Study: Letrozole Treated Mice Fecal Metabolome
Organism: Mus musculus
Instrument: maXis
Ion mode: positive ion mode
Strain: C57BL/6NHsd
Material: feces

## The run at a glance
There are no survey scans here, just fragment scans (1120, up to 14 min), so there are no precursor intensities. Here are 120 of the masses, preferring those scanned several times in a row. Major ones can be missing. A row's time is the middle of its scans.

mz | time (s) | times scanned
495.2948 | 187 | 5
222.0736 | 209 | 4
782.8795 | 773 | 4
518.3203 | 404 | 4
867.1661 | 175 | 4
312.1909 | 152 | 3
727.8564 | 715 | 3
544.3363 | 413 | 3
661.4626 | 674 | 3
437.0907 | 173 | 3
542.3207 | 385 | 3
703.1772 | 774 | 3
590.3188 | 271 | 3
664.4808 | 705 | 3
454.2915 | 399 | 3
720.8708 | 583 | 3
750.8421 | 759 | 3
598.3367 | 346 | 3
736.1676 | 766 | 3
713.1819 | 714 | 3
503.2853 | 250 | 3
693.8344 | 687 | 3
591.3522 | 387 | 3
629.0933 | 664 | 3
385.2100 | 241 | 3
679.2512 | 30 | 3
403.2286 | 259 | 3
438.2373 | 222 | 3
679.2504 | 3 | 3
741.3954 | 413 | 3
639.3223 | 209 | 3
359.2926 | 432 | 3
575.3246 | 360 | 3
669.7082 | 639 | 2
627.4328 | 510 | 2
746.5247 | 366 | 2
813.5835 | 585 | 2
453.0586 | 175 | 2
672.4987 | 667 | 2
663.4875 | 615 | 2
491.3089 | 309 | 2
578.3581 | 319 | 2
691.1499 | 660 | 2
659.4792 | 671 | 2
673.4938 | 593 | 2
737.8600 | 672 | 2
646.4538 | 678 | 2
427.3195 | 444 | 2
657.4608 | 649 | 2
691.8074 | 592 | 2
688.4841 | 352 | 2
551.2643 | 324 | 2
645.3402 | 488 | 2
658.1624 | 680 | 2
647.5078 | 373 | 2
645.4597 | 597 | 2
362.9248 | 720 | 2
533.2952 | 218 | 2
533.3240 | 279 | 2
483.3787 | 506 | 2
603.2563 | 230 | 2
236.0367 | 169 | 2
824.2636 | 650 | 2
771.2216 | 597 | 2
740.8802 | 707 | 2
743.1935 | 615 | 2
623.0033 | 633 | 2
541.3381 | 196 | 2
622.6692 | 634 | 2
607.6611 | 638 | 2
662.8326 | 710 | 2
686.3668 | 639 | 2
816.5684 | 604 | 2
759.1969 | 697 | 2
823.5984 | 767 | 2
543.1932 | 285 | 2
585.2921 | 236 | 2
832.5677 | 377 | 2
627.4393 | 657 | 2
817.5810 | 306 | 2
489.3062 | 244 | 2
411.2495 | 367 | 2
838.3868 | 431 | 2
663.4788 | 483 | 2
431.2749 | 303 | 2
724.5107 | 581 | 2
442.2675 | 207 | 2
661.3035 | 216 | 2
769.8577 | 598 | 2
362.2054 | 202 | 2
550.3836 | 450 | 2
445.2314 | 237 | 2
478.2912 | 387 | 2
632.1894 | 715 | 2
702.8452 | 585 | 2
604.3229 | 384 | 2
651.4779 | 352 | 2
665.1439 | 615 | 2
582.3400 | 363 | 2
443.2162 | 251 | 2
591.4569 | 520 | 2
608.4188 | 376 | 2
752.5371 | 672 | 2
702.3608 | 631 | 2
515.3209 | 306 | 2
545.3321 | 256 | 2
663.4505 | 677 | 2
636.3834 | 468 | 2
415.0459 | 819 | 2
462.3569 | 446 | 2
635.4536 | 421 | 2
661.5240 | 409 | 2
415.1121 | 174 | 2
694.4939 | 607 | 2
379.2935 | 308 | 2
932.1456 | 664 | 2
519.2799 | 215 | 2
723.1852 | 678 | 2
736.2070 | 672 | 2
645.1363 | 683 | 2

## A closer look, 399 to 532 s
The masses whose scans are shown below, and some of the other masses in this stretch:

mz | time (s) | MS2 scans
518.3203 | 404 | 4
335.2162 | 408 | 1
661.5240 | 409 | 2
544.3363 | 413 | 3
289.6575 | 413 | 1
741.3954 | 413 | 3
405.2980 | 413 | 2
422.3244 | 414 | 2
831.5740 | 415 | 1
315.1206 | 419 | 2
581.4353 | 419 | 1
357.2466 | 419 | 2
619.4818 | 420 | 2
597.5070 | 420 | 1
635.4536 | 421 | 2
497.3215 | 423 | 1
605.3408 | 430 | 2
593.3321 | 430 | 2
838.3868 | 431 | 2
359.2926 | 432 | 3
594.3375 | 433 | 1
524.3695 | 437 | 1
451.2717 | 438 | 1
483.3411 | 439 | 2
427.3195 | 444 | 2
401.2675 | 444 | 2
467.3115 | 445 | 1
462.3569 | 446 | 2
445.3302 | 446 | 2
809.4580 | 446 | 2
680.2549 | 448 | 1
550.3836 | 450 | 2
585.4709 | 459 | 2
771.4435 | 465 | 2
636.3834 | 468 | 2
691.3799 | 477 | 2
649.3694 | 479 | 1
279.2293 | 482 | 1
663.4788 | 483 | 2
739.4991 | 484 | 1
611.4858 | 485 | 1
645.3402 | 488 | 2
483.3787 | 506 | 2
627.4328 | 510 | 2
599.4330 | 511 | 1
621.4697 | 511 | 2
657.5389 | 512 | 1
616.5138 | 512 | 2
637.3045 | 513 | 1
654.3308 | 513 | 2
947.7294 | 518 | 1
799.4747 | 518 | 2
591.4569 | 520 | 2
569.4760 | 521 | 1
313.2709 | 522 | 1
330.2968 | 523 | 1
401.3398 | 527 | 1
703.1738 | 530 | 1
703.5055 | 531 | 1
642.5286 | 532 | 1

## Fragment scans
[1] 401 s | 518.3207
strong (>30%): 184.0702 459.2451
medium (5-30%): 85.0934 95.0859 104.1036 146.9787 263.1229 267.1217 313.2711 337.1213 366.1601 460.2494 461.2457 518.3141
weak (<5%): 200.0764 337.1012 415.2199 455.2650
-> Probably LPC 16:0, C24H50NO7P, as [M+Na]+.
Peaks: 313.2711 C19H37O3+; 366.1601 C13H30NNaO7P+ loss of C11H20; 459.2451 C21H41NaO7P+ loss of C3H9N; 518.3141 C24H50NNaO7P+ precursor

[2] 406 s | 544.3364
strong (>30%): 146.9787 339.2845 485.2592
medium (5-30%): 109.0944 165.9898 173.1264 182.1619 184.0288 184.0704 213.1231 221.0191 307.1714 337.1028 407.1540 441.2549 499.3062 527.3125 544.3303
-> Probably LPC 20:4, C28H50NO7P, as [M+H]+.

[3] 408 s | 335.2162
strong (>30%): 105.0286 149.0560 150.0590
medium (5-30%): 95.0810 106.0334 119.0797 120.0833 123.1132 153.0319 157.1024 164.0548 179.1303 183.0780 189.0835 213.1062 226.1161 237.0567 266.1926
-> Small ions: 119.0797 C4H11N2O2+.

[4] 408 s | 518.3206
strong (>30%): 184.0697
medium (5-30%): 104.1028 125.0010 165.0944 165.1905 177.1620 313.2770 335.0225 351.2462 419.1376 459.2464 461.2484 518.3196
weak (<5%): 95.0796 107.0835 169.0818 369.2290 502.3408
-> Best ion formula, uncertain: C26H49NO7P+. Likely class: Glycerophospholipids.
Peaks: 107.0835 C8H11+; 177.1620 C13H21+; 459.2464 C23H40O7P+ loss of C3H9N; 518.3196 C26H49NO7P+ precursor

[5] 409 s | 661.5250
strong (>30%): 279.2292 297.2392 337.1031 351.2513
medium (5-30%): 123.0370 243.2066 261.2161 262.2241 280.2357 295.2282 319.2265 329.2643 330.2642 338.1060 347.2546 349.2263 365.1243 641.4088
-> Candidate ion formulas, none certain: C36H74N2O6P+ 0.39.

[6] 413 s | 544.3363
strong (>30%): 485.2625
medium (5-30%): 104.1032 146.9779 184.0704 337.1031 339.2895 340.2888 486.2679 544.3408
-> Ion formula C26H52NNaO7P+; adduct and structure open.

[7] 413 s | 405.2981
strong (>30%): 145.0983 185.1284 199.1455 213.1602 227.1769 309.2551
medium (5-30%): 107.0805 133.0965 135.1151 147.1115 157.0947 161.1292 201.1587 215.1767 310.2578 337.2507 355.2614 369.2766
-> Ion formula C25H41O4+; adduct and structure open. A better scan would help confirm this. Much of the strong signal is not assigned to this ion.

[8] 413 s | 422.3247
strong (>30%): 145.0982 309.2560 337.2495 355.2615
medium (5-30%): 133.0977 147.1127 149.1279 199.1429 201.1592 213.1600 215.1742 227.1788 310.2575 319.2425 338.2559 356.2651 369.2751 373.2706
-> [M+NH4]+ of C25H40O4; a weak lead is methyl (3alpha)-3-hydroxy-12-oxocholan-24-oate, COC(=O)CCC(C)C1CCC2C3CCC4CC(O)CCC4(C)C3CC(=O)C12C or something close to it. This ion alone may not settle the call.
Peaks: 213.1600 C16H21+; 309.2560 C23H33+; 337.2495 C24H33O+; 338.2559 C24H34O+•; 355.2615 C24H35O2+; 369.2751 C25H37O2+ loss of 2 H2O + NH3; 373.2706 C24H37O3+

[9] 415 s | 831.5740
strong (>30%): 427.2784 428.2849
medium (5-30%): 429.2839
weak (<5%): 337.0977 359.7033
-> Elutes with scan 8, and together they fit one molecule, C25H40O4, as [M+NH4]+ there and [2M+Na]+ here. That would make the ion C50H80NaO8+.

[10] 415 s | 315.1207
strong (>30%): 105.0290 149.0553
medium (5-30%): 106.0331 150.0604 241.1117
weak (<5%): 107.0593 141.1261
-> Ion formula C18H19O5+; adduct and structure open. A better scan would help confirm this. Much of the strong signal is not assigned to this ion.

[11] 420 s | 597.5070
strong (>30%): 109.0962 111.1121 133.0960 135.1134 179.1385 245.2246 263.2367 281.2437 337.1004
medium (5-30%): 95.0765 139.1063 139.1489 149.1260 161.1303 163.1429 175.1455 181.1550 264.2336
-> Small ions: 161.1303 C12H17+, 149.1260 C6H17N2O2+.

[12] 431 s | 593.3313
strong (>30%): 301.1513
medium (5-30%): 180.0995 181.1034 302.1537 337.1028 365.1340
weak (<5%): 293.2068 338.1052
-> Ion C33H45N4O6+, likely [M+H]+ of C33H44N4O6; structure open. Likely class: Tetrapyrroles and derivatives.
Peaks: 180.0995 C10H14NO2+; 293.2068 C18H29O3+; 301.1513 C17H21N2O3+; 337.1028 C20H17O5+; 365.1340 C22H21O5+
Possible structures for C33H44N4O6 [M+H]+ (probability): Urobilinogen, CCC1=C(C)C(Cc2[nH]c(Cc3[nH]c(CC4NC(=O)C(C)=C4CC)c(C)c3CCC(=O)O)c(CCC(=O)O)c2C)NC1=O, p=0.45; not listed, p=0.55

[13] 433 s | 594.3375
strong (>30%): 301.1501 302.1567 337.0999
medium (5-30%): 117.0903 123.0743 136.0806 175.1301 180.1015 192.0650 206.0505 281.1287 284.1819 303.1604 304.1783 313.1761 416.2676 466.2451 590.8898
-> Best ion formula, uncertain: C33H45N4O6+. What was isolated is the M+1 isotope of that ion.

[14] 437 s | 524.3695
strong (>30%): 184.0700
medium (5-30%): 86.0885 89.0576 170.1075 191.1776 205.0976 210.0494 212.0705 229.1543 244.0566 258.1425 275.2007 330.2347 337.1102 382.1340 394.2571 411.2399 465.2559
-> Ion formula C26H55NO7P+; adduct and structure open.
Peaks: 184.0700 C5H15NO4P+; 191.1776 C14H23+; 210.0494 C6H13NO5P+; 258.1425 C9H25NO5P+

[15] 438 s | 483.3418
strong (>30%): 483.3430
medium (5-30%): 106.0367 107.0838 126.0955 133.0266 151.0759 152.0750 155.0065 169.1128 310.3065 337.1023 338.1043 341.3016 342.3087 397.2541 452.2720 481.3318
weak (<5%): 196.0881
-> Small ions: 107.0838 C8H11+.

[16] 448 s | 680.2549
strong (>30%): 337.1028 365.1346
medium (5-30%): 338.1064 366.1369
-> Candidate ion formulas, none certain: C32H42NO15+ 0.26.

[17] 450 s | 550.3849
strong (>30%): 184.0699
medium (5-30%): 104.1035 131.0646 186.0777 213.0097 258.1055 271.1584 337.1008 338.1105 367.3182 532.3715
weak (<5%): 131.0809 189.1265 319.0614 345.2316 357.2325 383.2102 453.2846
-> Ion formula C28H57NO7P+; adduct and structure open. Likely class: Glycerophospholipids.
Peaks: 189.1265 C13H17O+; 258.1055 C8H21NO6P+; 367.3182 C23H43O3+ loss of C5H14NO4P; 532.3715 C28H55NO6P+ loss of H2O

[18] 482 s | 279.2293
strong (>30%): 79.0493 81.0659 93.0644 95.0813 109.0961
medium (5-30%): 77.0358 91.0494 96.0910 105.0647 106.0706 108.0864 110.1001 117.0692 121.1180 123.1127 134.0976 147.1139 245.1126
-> Unassigned.

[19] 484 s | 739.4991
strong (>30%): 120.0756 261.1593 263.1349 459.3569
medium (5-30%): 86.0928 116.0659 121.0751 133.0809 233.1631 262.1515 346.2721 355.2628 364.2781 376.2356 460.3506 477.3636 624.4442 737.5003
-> Ion C42H67N4O7+, likely [M+H]+ of C42H66N4O7; structure open.
Peaks: 120.0756 C3H10N3O2+; 121.0751 C7H9N2+; 233.1631 C14H21N2O+; 261.1593 C20H21+; 262.1515 C14H20N3O2+; 263.1349 C14H19N2O3+; 346.2721 C22H36NO2+; 459.3569 C33H47O+; 477.3636 C28H49N2O4+; 624.4442 C41H58N3O2+

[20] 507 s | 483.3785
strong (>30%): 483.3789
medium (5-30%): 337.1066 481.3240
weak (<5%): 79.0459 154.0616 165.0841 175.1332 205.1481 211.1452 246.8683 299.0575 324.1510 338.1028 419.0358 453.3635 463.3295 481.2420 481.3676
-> Best ion formula, uncertain: C30H52NaO3+. A better scan would help confirm this.

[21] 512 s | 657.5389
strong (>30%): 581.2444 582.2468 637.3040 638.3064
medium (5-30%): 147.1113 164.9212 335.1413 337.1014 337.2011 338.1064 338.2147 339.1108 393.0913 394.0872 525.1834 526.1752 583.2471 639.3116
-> Best ion formula, uncertain: C37H73N2O7+. This ion alone may not settle the call. Much of the strong signal is not assigned to this ion.

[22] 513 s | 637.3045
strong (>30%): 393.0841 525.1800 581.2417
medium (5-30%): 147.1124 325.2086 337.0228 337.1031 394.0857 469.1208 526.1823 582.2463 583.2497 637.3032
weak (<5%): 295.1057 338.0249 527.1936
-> Best ion formula, uncertain: C33H51O8P2+.

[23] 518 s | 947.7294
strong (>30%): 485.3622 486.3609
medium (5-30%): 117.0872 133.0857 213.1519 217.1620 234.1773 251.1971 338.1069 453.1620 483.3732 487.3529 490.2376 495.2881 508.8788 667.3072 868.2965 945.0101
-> Best ion formula, uncertain: C58H100NaO8+. This ion alone may not settle the call.

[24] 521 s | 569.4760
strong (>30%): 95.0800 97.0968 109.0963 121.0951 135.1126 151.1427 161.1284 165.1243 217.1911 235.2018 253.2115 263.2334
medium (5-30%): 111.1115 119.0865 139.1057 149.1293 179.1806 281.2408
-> Small ions: 121.0951 C4H13N2O2+.

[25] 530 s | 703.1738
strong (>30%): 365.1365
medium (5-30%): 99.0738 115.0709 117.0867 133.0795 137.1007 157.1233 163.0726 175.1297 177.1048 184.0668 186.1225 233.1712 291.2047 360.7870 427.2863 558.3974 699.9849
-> Formula only (level 4): C25H28F2N8O14, [M+H]+.
Peaks: 177.1048 C12H14F+; 186.1225 C8H16N3O2+

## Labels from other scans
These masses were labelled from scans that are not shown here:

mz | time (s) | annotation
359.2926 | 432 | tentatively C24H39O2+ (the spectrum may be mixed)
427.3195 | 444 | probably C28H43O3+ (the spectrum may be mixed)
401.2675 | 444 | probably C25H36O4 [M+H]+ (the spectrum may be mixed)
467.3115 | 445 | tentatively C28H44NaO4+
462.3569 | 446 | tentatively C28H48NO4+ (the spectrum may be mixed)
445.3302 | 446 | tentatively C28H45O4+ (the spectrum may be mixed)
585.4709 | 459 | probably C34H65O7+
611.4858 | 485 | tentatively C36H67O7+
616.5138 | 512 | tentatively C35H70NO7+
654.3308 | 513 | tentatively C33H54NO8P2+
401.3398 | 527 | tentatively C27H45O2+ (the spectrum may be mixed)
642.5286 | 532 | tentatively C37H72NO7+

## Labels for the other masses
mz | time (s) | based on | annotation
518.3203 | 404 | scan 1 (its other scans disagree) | likely LPC 16:0, C24H50NO7P [M+Na]+
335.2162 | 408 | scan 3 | unknown
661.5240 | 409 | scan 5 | unknown
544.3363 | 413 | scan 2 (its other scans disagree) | likely LPC 20:4, C28H50NO7P [M+H]+
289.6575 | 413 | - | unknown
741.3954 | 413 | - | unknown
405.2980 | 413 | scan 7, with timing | probably [M+H]+ of the molecule that gives 422.3244 (C25H40O4)
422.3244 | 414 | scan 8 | tentatively methyl (3alpha)-3-hydroxy-12-oxocholan-24-oate or an isomer, C25H40O4 [M+NH4]+
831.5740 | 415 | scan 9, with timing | probably [2M+Na]+ of the molecule that gives 422.3244 (C25H40O4)
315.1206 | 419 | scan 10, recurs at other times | probably C18H19O5+ (the spectrum may be mixed) (perhaps background, or a peak's tail)
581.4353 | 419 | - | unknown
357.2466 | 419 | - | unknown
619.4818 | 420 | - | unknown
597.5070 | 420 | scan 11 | unknown
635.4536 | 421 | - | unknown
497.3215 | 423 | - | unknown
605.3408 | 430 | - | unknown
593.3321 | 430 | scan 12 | probably C33H44N4O6 [M+H]+
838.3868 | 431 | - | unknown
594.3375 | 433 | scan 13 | perhaps an isotope peak of C33H45N4O6+
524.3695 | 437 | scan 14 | C26H55NO7P+
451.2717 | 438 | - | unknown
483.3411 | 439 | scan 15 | unknown
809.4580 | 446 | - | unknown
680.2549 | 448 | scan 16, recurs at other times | unknown (perhaps background, or a peak's tail)
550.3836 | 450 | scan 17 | C28H57NO7P+
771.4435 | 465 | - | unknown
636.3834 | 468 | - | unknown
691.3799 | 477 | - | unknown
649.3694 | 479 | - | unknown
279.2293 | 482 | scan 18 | unknown
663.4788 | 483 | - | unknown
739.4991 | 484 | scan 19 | probably C42H66N4O7 [M+H]+
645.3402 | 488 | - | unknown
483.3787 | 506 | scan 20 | tentatively C30H52NaO3+
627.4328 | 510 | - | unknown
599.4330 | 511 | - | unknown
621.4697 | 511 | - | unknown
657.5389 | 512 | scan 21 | tentatively C37H73N2O7+ (the spectrum may be mixed)
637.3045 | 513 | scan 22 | tentatively C33H51O8P2+
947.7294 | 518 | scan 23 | tentatively C58H100NaO8+
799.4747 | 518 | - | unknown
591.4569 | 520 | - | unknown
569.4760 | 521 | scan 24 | unknown
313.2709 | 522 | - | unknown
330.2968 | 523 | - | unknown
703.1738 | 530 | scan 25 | probably C25H28F2N8O14 [M+H]+
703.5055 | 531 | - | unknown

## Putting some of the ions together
- At 414 s, 3 masses probably come from one molecule, tentatively methyl (3alpha)-3-hydroxy-12-oxocholan-24-oate or an isomer (C25H40O4): 422.3244 [M+NH4]+, 405.2980 [M+H]+ and 831.5740 [2M+Na]+.